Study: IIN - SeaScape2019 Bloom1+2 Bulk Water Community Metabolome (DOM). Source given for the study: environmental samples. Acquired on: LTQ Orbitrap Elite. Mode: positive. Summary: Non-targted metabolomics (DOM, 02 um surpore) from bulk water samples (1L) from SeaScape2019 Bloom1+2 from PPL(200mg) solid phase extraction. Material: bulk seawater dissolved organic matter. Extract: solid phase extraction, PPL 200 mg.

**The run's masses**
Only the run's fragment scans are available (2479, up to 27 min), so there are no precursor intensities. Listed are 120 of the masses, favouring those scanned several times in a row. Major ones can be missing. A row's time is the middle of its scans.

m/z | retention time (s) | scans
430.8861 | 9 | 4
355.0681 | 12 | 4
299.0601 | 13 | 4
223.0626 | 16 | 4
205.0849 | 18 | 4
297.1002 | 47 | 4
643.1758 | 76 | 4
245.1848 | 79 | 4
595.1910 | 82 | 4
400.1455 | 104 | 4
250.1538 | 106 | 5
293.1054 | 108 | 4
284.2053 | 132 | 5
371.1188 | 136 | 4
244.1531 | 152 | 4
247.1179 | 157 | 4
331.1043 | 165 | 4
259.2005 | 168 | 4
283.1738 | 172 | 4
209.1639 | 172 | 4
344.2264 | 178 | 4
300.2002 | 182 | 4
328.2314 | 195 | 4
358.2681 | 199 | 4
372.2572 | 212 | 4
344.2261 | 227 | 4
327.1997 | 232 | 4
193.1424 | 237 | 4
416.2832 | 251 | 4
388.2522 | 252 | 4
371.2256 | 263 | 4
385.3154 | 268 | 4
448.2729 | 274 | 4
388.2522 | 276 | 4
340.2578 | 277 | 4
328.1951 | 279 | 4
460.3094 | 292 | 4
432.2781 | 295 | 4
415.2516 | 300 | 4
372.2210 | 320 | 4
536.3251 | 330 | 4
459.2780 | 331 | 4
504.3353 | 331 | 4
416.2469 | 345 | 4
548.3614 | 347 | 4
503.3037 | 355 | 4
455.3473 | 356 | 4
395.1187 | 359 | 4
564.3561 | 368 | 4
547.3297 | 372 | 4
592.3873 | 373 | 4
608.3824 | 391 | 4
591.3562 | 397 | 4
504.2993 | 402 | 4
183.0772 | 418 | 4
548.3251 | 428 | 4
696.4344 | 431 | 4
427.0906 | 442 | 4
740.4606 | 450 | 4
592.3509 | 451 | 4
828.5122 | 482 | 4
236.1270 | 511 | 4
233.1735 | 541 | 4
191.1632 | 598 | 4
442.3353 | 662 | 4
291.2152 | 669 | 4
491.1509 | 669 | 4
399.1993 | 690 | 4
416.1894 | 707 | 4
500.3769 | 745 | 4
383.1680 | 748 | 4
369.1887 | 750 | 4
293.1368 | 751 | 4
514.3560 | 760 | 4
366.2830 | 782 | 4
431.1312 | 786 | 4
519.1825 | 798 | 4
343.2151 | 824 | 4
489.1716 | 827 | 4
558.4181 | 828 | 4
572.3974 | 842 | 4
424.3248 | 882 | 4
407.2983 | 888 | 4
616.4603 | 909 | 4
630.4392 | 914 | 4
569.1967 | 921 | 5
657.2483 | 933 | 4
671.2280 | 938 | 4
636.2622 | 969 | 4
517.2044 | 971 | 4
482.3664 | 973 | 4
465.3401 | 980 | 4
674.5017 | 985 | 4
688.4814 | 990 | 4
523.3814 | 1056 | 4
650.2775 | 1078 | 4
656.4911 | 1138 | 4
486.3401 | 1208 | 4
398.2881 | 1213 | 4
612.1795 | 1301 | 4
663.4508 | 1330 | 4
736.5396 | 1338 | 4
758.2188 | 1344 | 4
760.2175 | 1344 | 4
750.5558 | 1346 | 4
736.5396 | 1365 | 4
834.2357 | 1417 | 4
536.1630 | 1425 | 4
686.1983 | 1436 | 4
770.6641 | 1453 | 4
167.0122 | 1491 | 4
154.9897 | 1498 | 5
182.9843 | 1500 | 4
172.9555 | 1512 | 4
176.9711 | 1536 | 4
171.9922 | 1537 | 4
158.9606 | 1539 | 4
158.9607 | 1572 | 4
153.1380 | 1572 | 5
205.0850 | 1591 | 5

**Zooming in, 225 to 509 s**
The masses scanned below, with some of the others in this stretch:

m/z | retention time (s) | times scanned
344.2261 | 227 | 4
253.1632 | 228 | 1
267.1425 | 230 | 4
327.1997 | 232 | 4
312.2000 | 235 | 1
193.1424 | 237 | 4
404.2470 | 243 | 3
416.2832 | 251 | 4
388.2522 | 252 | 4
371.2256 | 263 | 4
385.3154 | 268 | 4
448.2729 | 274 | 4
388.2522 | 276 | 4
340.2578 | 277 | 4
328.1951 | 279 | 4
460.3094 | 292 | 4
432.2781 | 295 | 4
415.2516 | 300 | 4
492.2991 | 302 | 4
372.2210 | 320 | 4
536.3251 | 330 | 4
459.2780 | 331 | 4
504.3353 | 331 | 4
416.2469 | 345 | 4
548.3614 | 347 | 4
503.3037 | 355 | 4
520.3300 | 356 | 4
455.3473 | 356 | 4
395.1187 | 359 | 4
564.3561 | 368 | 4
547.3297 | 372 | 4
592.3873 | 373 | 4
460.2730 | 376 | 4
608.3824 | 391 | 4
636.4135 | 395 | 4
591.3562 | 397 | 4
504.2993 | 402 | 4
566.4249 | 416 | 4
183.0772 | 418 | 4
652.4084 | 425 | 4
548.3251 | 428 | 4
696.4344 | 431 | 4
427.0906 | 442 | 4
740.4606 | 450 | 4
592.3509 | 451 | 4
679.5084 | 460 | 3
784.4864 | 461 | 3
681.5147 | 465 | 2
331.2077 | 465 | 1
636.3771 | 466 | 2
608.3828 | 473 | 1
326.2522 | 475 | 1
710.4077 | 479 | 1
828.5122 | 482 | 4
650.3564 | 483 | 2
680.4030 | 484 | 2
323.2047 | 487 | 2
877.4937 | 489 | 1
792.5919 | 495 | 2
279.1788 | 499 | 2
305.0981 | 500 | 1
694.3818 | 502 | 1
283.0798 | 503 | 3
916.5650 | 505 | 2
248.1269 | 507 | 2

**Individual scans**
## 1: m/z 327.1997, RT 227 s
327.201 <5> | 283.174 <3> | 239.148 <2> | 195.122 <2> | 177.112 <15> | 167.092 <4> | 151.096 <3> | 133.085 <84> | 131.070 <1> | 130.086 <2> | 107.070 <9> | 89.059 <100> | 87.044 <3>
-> Ion formula C14H31O8+; adduct and structure open. Estimated probability 1.00.
Peak formulas, by exact mass:
  89.059: C4H9O2+
  107.070: C4H11O3+
  133.085: C6H13O3+
  177.112: C8H17O4+
  327.201: C14H31O8+ precursor

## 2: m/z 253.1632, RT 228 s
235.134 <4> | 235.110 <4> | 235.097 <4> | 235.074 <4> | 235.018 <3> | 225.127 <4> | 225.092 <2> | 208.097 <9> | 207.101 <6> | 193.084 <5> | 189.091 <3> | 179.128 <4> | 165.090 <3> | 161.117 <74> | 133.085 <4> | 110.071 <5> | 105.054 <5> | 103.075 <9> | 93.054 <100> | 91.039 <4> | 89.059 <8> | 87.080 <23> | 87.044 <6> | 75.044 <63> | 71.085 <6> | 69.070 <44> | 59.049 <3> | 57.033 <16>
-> Ion C11H25O6+, likely [M+H]+ of C11H24O6; structure open. Estimated probability 0.99.
Peak formulas, by exact mass:
  57.033: C3H5O+
  69.070: C5H9+
  71.085: C5H11+
  75.044: C3H7O2+
  87.044: C4H7O2+
  87.080: C5H11O+
  89.059: C4H9O2+
  91.039: C3H7O3+
  93.054: C3H9O3+
  103.075: C5H11O2+
  105.054: C4H9O3+
  133.085: C6H13O3+
  161.117: C8H17O3+ loss of C3H8O3
  179.128: C8H19O4+ loss of C3H6O2

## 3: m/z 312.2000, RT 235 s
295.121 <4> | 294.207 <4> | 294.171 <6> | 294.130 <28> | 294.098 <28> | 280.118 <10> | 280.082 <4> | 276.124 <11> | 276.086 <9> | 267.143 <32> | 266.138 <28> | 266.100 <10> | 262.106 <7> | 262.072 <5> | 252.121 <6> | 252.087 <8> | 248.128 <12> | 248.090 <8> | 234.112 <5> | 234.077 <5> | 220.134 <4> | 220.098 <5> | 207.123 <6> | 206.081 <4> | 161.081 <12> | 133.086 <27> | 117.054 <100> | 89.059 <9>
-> Ion C13H30NO7+, likely [M+NH4]+ of C13H26O7; structure open. Estimated probability 0.90.
Peak formulas, by exact mass:
  89.059: C4H9O2+
  117.054: C5H9O3+
  133.086: C6H13O3+
  161.081: C7H13O4+
  207.123: C9H19O5+
  267.143: C11H23O7+ loss of C2H7N
Structure candidates for C13H26O7 [M+NH4]+, most likely first:
  CCOCCOCCOCCOCCOCC(=O)OC: 0.14
  CCOC(=O)CCOCCOCCOCCOCCO: 0.08
  none of these: 0.78

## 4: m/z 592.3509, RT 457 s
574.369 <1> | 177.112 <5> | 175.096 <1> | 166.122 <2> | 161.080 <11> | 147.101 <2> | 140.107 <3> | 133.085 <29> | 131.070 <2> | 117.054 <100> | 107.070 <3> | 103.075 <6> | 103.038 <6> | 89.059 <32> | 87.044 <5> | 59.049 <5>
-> [M+NH4]+ of C25H50O14, probably COC(=O)COCCOCCOCCOCCOCCOCCOCCOCCOCCOCCOCCO. Estimated probability 0.73. Class: Carboxylic acids and derivatives.
Peak formulas, by exact mass:
  59.049: C3H7O+
  87.044: C4H7O2+
  89.059: C4H9O2+ (piece *CCOCCO)
  103.038: C4H7O3+
  103.075: C5H11O2+
  117.054: C5H9O3+
  133.085: C6H13O3+ (piece *CCOCCOCCO)
  161.080: C7H13O4+
  177.112: C8H17O4+ (piece *CCOCCOCCOCCO)
Structure candidates for C25H50O14 [M+NH4]+, most likely first:
  COC(=O)COCCOCCOCCOCCOCCOCCOCCOCCOCCOCCOCCO: 0.73
  none of these: 0.27

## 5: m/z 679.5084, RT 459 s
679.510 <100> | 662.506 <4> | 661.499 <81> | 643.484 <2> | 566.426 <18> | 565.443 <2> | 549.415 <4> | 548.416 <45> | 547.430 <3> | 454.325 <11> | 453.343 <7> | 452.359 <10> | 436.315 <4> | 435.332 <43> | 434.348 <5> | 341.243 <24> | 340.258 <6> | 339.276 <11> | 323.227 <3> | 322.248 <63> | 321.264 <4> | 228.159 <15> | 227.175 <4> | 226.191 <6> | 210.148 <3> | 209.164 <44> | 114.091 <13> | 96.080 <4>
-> Tentative composition C36H67N6O6+. Estimated probability 0.81.
Peak formulas, by exact mass:
  96.080: C6H10N+
  114.091: C6H12NO+
  209.164: C12H21N2O+
  226.191: C12H24N3O+
  227.175: C12H23N2O2+
  228.159: C12H22NO3+
  322.248: C18H32N3O2+
  340.258: C18H34N3O3+
  435.332: C24H43N4O3+
  436.315: C24H42N3O4+
  452.359: C24H46N5O3+
  453.343: C24H45N4O4+
  454.325: C24H44N3O5+
  548.416: C30H54N5O4+
  549.415: C34H53N4O2+
  566.426: C30H56N5O5+
  661.499: C36H65N6O5+ loss of H2O
  679.510: C36H67N6O6+ precursor

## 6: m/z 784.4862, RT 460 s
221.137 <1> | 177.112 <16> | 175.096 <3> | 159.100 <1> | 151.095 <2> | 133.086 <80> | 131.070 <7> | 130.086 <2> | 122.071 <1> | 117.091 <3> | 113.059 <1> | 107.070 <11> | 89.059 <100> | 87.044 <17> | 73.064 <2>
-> [M+NH4]+ of C34H70O18, probably HO-PEG17-OH, OCCOCCOCCOCCOCCOCCOCCOCCOCCOCCOCCOCCOCCOCCOCCOCCOCCO. Estimated probability 0.87.
Peak formulas, by exact mass:
  87.044: C4H7O2+
  89.059: C4H9O2+ (piece *CCOCCO)
  107.070: C4H11O3+ (piece *OCCOCCO)
  131.070: C6H11O3+
  133.086: C6H13O3+ (piece *CCOCCOCCO)
  177.112: C8H17O4+ (piece *CCOCCOCCOCCO)
Structure candidates for C34H70O18 [M+NH4]+, most likely first:
  HO-PEG17-OH, OCCOCCOCCOCCOCCOCCOCCOCCOCCOCCOCCOCCOCCOCCOCCOCCOCCO: 0.87
  none of these: 0.13

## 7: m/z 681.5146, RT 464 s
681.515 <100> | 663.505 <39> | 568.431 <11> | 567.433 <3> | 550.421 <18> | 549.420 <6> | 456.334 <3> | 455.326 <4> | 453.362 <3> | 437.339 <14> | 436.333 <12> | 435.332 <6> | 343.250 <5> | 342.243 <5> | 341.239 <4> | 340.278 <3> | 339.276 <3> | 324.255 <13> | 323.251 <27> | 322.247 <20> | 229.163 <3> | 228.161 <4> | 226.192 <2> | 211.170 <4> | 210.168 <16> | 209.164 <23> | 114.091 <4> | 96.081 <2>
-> Tentative composition C36H67N6O6+. The selected precursor is its M+2 isotope peak. Estimated probability 0.64.

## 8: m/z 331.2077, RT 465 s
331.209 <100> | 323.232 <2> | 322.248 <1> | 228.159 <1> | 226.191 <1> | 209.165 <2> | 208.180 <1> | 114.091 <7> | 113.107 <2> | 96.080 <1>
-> Ion formula C15H32NaO6+; adduct and structure open. Another ion of the same compound would help confirm this.

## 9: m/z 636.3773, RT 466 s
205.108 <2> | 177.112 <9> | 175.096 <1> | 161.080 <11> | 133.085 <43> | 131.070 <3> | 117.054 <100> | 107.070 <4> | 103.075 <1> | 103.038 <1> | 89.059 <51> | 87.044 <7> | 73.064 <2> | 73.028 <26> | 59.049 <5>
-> [M+NH4]+ of C27H54O15, probably COC(=O)COCCOCCOCCOCCOCCOCCOCCOCCOCCOCCOCCOCCO. Estimated probability 0.73.
Peak formulas, by exact mass:
  59.049: C3H7O+
  73.028: C3H5O2+
  87.044: C4H7O2+
  89.059: C4H9O2+ (piece *CCOCCO)
  107.070: C4H11O3+
  117.054: C5H9O3+
  133.085: C6H13O3+ (piece *CCOCCOCCO)
  161.080: C7H13O4+
  177.112: C8H17O4+ (piece *CCOCCOCCOCCO)
Structure candidates for C27H54O15 [M+NH4]+, most likely first:
  COC(=O)COCCOCCOCCOCCOCCOCCOCCOCCOCCOCCOCCOCCO: 0.73
  O=C(O)CCOCCOCCOCCOCCOCCOCCOCCOCCOCCOCCOCCOCCO: 0.06
  none of these: 0.21

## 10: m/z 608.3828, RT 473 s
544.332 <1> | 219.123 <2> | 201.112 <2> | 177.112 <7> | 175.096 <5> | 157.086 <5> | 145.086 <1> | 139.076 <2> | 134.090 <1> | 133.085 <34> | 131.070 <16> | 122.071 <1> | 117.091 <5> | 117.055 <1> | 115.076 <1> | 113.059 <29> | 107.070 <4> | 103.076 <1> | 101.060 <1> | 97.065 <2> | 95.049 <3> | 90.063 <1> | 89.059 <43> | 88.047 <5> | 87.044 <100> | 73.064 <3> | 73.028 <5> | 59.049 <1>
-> [M+NH4]+ of C26H54O14, probably HO-PEG13-OH, OCCOCCOCCOCCOCCOCCOCCOCCOCCOCCOCCOCCOCCO. Estimated probability 0.79.
Peak formulas, by exact mass:
  73.028: C3H5O2+
  87.044: C4H7O2+
  89.059: C4H9O2+ (piece *CCOCCO)
  107.070: C4H11O3+ (piece *OCCOCCO)
  113.059: C6H9O2+
  117.091: C6H13O2+
  131.070: C6H11O3+
  133.085: C6H13O3+ (piece *CCOCCOCCO)
  157.086: C8H13O3+
  175.096: C8H15O4+
  177.112: C8H17O4+ (piece *CCOCCOCCOCCO)
Structure candidates for C26H54O14 [M+NH4]+, most likely first:
  HO-PEG13-OH, OCCOCCOCCOCCOCCOCCOCCOCCOCCOCCOCCOCCOCCO: 0.79
  none of these: 0.21

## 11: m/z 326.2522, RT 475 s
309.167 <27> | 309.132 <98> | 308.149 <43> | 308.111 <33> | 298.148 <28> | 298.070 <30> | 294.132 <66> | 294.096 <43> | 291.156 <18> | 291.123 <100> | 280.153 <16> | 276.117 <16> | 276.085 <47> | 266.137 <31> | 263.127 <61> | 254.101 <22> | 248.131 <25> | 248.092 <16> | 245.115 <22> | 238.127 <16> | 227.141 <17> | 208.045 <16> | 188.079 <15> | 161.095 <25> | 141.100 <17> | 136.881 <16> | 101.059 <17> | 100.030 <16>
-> Tentative composition C15H36NO6+. The call may need more than this one scan.

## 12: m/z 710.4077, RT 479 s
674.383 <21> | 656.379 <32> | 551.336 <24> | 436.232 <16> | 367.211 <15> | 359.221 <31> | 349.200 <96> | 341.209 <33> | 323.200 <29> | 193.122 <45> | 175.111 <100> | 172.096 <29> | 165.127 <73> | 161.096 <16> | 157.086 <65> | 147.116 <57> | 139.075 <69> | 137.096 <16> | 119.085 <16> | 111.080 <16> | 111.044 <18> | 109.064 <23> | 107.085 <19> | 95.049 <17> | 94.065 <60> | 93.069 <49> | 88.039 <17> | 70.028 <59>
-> Tentative composition C37H60NO12+. Estimated probability 0.82.
Peak formulas, by exact mass:
  70.028: C3H4NO+
  88.039: C3H6NO2+
  93.069: C7H9+
  94.065: C6H8N+
  95.049: C6H7O+
  107.085: C8H11+
  109.064: C7H9O+
  111.044: C6H7O2+
  111.080: C7H11O+
  119.085: C9H11+
  137.096: C9H13O+
  139.075: C8H11O2+
  147.116: C11H15+
  157.086: C8H13O3+
  161.096: C11H13O+
  165.127: C11H17O+
  172.096: C8H14NO3+
  175.111: C12H15O+
  193.122: C12H17O2+
  323.200: C22H27O2+
  341.209: C22H29O3+
  349.200: C20H29O5+
  359.221: C22H31O4+
  367.211: C20H31O6+
  436.232: C23H34NO7+
  551.336: C34H47O6+
  656.379: C37H54NO9+ loss of 3 H2O

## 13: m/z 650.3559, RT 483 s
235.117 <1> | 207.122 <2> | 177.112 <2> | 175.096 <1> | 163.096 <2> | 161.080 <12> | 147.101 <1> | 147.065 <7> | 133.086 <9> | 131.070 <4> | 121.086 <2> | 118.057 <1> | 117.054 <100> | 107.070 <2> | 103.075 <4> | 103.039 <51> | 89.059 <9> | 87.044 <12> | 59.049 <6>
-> [M+NH4]+ of C27H52O16, probably COC(=O)COCCOCCOCCOCCOCCOCCOCCOCCOCCOCCOCCOCC(=O)O. Estimated probability 0.71.
Peak formulas, by exact mass:
  59.049: C3H7O+
  87.044: C4H7O2+
  89.059: C4H9O2+
  103.039: C4H7O3+
  117.054: C5H9O3+ (piece *CCOCC(=O)OC)
  133.086: C6H13O3+
  147.065: C6H11O4+
  161.080: C7H13O4+ (piece *CCOCCOCC(=O)OC)
Structure candidates for C27H52O16 [M+NH4]+, most likely first:
  COC(=O)COCCOCCOCCOCCOCCOCCOCCOCCOCCOCCOCCOCC(=O)O: 0.71
  none of these: 0.29

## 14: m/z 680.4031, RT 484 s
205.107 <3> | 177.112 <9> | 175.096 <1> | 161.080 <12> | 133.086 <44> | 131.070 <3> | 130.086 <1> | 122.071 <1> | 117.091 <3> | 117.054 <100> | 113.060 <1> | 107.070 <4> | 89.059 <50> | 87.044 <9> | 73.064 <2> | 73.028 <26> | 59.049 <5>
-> Tentatively COC(=O)COCCOCCOCCOCCOCCOCCOCCOCCOCCOCCOCCOCCOCCO (C29H58O16, [M+NH4]+). Estimated probability 0.68.
Peak formulas, by exact mass:
  59.049: C3H7O+
  73.028: C3H5O2+
  87.044: C4H7O2+
  89.059: C4H9O2+
  107.070: C4H11O3+
  117.054: C5H9O3+
  133.086: C6H13O3+
  161.080: C7H13O4+
  177.112: C8H17O4+
Structure candidates for C29H58O16 [M+NH4]+, most likely first:
  COC(=O)COCCOCCOCCOCCOCCOCCOCCOCCOCCOCCOCCOCCOCCO: 0.68
  O=C(O)CCOCCOCCOCCOCCOCCOCCOCCOCCOCCOCCOCCOCCOCCO: 0.03
  none of these: 0.29

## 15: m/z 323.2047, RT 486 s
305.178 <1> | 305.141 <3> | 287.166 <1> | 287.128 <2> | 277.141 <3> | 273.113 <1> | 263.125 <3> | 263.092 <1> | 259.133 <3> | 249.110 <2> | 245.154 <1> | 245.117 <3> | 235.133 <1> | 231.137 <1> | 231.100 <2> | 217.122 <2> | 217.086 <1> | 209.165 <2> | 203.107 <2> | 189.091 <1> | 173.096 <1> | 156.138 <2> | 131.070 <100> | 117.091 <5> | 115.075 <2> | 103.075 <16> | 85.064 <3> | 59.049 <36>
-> Ion C15H31O7+, likely [M+H]+ of C15H30O7; structure open. Estimated probability 0.84.
Peak formulas, by exact mass:
  59.049: C3H7O+
  103.075: C5H11O2+
  117.091: C6H13O2+
  131.070: C6H11O3+
Structure candidates for C15H30O7 [M+H]+, most likely first:
  CC(O)COC(C)COC(C)COC(C)COC(C)C(=O)O (in silico): 0.14
  none of these: 0.86

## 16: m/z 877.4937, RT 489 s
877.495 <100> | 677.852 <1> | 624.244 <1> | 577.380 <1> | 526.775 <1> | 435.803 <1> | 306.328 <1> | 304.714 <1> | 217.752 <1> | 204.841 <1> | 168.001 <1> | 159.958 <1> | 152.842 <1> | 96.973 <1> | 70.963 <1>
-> Tentative composition C38H78NaO20+. Another ion of the same compound would help confirm this.

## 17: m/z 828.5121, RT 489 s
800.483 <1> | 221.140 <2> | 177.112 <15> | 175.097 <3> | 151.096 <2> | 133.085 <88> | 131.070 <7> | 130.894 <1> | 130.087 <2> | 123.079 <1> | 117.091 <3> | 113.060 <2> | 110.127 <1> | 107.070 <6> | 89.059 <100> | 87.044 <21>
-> [M+NH4]+ of C36H74O19, probably OCCOCCOCCOCCOCCOCCOCCOCCOCCOCCOCCOCCOCCOCCOCCOCCOCCOCCO. Estimated probability 0.70.
Peak formulas, by exact mass:
  87.044: C4H7O2+
  89.059: C4H9O2+ (piece *CCOCCO)
  107.070: C4H11O3+ (piece *OCCOCCO)
  131.070: C6H11O3+
  133.085: C6H13O3+ (piece *CCOCCOCCO)
  177.112: C8H17O4+ (piece *CCOCCOCCOCCO)
Structure candidates for C36H74O19 [M+NH4]+, most likely first:
  OCCOCCOCCOCCOCCOCCOCCOCCOCCOCCOCCOCCOCCOCCOCCOCCOCCOCCO: 0.70
  none of these: 0.30

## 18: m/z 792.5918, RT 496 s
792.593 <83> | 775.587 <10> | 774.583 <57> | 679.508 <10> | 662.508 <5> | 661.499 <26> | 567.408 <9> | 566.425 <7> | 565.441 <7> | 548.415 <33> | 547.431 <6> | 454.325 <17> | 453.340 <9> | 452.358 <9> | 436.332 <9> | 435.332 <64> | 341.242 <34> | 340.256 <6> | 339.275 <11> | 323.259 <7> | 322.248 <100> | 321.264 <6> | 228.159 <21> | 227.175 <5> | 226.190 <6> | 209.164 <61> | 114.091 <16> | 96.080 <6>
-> Neutral losses: H2O to 774.583. Low-mass fragments fit 114.091 C6H12NO+, 96.080 C6H10N+. No formula scored well. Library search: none.

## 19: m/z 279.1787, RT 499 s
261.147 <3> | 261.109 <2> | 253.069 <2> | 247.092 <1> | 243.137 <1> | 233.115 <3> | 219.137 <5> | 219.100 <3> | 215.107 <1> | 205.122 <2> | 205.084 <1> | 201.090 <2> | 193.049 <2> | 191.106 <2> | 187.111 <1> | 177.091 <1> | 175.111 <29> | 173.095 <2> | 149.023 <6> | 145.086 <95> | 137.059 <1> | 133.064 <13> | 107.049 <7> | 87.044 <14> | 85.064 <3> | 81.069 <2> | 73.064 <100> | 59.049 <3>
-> Ion C13H27O6+, likely [M+H]+ of C13H26O6; structure open. Estimated probability 0.85.
Peak formulas, by exact mass:
  73.064: C4H9O+
  87.044: C4H7O2+
  107.049: C7H7O+
  133.064: C9H9O+
  145.086: C7H13O3+
  175.111: C12H15O+

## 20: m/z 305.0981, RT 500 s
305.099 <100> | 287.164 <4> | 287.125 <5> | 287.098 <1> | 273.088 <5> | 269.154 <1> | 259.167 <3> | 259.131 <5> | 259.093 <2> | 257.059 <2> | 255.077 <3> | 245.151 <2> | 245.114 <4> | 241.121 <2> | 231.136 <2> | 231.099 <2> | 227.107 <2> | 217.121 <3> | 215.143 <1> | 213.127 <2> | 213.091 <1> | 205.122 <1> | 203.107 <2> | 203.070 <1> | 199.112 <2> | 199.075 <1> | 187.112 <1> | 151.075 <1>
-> Probably not a sample metabolite as such: calcium adduct ion, CaC11H20N3O3Na+. Estimated probability 0.54.

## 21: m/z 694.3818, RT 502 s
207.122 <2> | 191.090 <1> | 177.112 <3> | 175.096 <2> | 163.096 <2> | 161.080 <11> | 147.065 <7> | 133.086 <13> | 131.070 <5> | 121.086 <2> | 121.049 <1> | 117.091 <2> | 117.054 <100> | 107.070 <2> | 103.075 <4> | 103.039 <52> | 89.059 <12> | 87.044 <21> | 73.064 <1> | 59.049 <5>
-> Tentatively COC(=O)COCCOCCOCCOCCOCCOCCOCCOCCOCCOCCOCCOCCOCC(=O)O (C29H56O17, [M+NH4]+). Estimated probability 0.62. Class: Carboxylic acids and derivatives.
Peak formulas, by exact mass:
  59.049: C3H7O+
  87.044: C4H7O2+
  89.059: C4H9O2+
  103.039: C4H7O3+
  117.054: C5H9O3+
  131.070: C6H11O3+
  133.086: C6H13O3+
  147.065: C6H11O4+
  161.080: C7H13O4+
Structure candidates for C29H56O17 [M+NH4]+, most likely first:
  COC(=O)COCCOCCOCCOCCOCCOCCOCCOCCOCCOCCOCCOCCOCC(=O)O: 0.62
  none of these: 0.38

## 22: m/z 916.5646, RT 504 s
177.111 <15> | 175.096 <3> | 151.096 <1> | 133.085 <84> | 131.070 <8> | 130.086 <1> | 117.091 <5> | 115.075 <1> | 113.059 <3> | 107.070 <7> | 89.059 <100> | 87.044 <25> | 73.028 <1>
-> [M+NH4]+ of C40H82O21, probably OCCOCCOCCOCCOCCOCCOCCOCCOCCOCCOCCOCCOCCOCCOCCOCCOCCOCCOCCOCCO. Estimated probability 0.77. Class: Organooxygen compounds.
Peak formulas, by exact mass:
  87.044: C4H7O2+
  89.059: C4H9O2+ (piece *CCOCCO)
  107.070: C4H11O3+ (piece *OCCOCCO)
  117.091: C6H13O2+
  131.070: C6H11O3+
  133.085: C6H13O3+ (piece *CCOCCOCCO)
  177.111: C8H17O4+ (piece *CCOCCOCCOCCO)
Structure candidates for C40H82O21 [M+NH4]+, most likely first:
  OCCOCCOCCOCCOCCOCCOCCOCCOCCOCCOCCOCCOCCOCCOCCOCCOCCOCCOCCOCCO: 0.77
  none of these: 0.23

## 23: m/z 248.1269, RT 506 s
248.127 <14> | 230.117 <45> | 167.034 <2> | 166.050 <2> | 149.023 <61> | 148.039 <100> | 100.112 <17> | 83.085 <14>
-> [M+H]+ of C14H17NO3, probably 2-(cyclohexylcarbamoyl)benzoic acid, O=C(O)c1ccccc1C(=O)NC1CCCCC1. Estimated probability 0.76. Class: Benzene and substituted derivatives.
Peak formulas, by exact mass:
  83.085: C6H11+ (piece *C1CCCCC1)
  100.112: C6H14N+ (piece *NC1CCCCC1)
  148.039: C8H6NO2+
  149.023: C8H5O3+ (piece *C(=O)c1ccccc1C(=O)O)
  230.117: C14H16NO2+ loss of H2O
  248.127: C14H18NO3+ precursor
Structure candidates for C14H17NO3 [M+H]+, most likely first:
  2-(cyclohexylcarbamoyl)benzoic acid, O=C(O)c1ccccc1C(=O)NC1CCCCC1: 0.76
  none of these: 0.24

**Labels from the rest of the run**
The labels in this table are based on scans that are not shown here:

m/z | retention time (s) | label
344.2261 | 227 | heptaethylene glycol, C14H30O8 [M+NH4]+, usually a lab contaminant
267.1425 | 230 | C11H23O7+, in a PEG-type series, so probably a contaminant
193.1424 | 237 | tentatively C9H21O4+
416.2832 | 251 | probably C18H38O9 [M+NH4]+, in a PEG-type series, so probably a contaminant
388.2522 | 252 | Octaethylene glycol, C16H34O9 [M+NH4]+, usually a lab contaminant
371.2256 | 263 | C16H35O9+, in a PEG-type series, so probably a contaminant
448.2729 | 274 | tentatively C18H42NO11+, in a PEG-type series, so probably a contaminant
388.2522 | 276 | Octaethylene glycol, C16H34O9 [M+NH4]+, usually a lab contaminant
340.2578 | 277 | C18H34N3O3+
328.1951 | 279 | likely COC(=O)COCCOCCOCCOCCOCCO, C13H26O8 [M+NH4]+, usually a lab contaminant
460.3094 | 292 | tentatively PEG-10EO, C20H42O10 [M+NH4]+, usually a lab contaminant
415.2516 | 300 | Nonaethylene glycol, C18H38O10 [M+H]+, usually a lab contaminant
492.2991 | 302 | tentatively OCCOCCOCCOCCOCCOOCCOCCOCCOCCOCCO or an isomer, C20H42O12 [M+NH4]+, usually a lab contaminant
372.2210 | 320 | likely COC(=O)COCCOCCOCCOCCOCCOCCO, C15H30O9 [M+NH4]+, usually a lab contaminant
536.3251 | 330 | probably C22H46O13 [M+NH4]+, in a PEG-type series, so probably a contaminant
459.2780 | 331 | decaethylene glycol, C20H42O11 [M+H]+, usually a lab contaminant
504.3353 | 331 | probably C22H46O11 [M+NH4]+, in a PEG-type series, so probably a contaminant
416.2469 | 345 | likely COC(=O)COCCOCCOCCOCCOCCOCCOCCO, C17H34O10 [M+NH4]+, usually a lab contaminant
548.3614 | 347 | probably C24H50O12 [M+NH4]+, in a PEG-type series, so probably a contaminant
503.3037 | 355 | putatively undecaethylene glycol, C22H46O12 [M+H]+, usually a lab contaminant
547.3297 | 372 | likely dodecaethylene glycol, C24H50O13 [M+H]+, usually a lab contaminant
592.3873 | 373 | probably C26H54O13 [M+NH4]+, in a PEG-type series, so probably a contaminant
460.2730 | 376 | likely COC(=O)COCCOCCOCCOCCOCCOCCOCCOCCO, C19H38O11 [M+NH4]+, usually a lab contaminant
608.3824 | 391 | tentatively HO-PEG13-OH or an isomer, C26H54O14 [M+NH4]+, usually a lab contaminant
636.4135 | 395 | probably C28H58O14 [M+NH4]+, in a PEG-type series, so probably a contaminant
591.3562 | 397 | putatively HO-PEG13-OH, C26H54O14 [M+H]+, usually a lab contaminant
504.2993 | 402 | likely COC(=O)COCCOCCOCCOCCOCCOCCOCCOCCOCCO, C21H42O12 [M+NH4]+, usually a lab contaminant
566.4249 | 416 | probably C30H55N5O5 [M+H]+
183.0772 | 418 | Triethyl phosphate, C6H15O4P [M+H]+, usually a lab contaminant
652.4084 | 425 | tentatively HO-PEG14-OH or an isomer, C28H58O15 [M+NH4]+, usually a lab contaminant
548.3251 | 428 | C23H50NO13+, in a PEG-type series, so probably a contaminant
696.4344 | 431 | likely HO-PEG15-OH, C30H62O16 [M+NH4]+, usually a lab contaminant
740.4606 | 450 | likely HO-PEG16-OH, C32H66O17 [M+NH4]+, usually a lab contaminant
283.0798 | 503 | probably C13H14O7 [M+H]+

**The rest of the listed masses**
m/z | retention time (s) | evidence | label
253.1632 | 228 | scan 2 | probably C11H24O6 [M+H]+
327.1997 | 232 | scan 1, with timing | probably [M+H]+ of the molecule that gives 344.2261 (heptaethylene glycol), usually a lab contaminant
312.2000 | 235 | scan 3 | probably C13H26O7 [M+NH4]+
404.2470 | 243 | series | probably an ethoxylated polymer, in a series with steps of C2H4O
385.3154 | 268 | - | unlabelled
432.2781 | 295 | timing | probably [M+NH4]+ of the molecule that gives 415.2516 (Nonaethylene glycol), usually a lab contaminant
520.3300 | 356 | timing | probably [M+NH4]+ of the molecule that gives 503.3037 (putatively undecaethylene glycol), usually a lab contaminant
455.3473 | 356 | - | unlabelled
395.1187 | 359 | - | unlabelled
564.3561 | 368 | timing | probably [M+NH4]+ of the molecule that gives 547.3297 (likely dodecaethylene glycol), usually a lab contaminant
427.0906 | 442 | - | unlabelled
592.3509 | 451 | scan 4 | likely COC(=O)COCCOCCOCCOCCOCCOCCOCCOCCOCCOCCOCCO, C25H50O14 [M+NH4]+, usually a lab contaminant
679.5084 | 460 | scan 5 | tentatively C36H67N6O6+
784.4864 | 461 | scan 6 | likely HO-PEG17-OH, C34H70O18 [M+NH4]+, usually a lab contaminant
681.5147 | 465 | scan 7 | perhaps an isotope peak of C36H67N6O6+
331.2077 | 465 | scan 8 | probably C15H32NaO6+
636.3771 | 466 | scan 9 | likely COC(=O)COCCOCCOCCOCCOCCOCCOCCOCCOCCOCCOCCOCCO, C27H54O15 [M+NH4]+, usually a lab contaminant
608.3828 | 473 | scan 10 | likely HO-PEG13-OH, C26H54O14 [M+NH4]+, usually a lab contaminant
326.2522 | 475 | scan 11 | tentatively C15H36NO6+
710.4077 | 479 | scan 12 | tentatively C37H60NO12+
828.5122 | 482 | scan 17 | likely OCCOCCOCCOCCOCCOCCOCCOCCOCCOCCOCCOCCOCCOCCOCCOCCOCCOCCO, C36H74O19 [M+NH4]+, usually a lab contaminant
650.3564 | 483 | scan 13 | likely COC(=O)COCCOCCOCCOCCOCCOCCOCCOCCOCCOCCOCCOCC(=O)O, C27H52O16 [M+NH4]+, usually a lab contaminant
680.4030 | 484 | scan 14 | tentatively COC(=O)COCCOCCOCCOCCOCCOCCOCCOCCOCCOCCOCCOCCOCCO, C29H58O16 [M+NH4]+, usually a lab contaminant
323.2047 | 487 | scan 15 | probably C15H30O7 [M+H]+
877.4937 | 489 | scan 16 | tentatively C38H78NaO20+
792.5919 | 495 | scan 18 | unlabelled
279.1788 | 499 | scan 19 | probably C13H26O6 [M+H]+
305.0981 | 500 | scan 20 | probably a calcium adduct ion
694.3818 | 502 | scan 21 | tentatively COC(=O)COCCOCCOCCOCCOCCOCCOCCOCCOCCOCCOCCOCCOCC(=O)O, C29H56O17 [M+NH4]+, usually a lab contaminant
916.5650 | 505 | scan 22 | likely OCCOCCOCCOCCOCCOCCOCCOCCOCCOCCOCCOCCOCCOCCOCCOCCOCCOCCOCCOCCO, C40H82O21 [M+NH4]+, usually a lab contaminant
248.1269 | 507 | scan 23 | likely 2-(cyclohexylcarbamoyl)benzoic acid, C14H17NO3 [M+H]+

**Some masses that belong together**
- At 227 s, 2 masses probably come from one molecule, heptaethylene glycol (C14H30O8), usually a lab contaminant: 344.2261 [M+NH4]+ and 327.1997 [M+H]+.
- At 300 s, 2 masses probably come from one molecule, Nonaethylene glycol (C18H38O10), usually a lab contaminant: 415.2516 [M+H]+ and 432.2781 [M+NH4]+.
- At 355 s, 2 masses probably come from one molecule, putatively undecaethylene glycol (C22H46O12), usually a lab contaminant: 503.3037 [M+H]+ and 520.3300 [M+NH4]+.
- At 372 s, 2 masses probably come from one molecule, likely dodecaethylene glycol (C24H50O13), usually a lab contaminant: 547.3297 [M+H]+ and 564.3561 [M+NH4]+.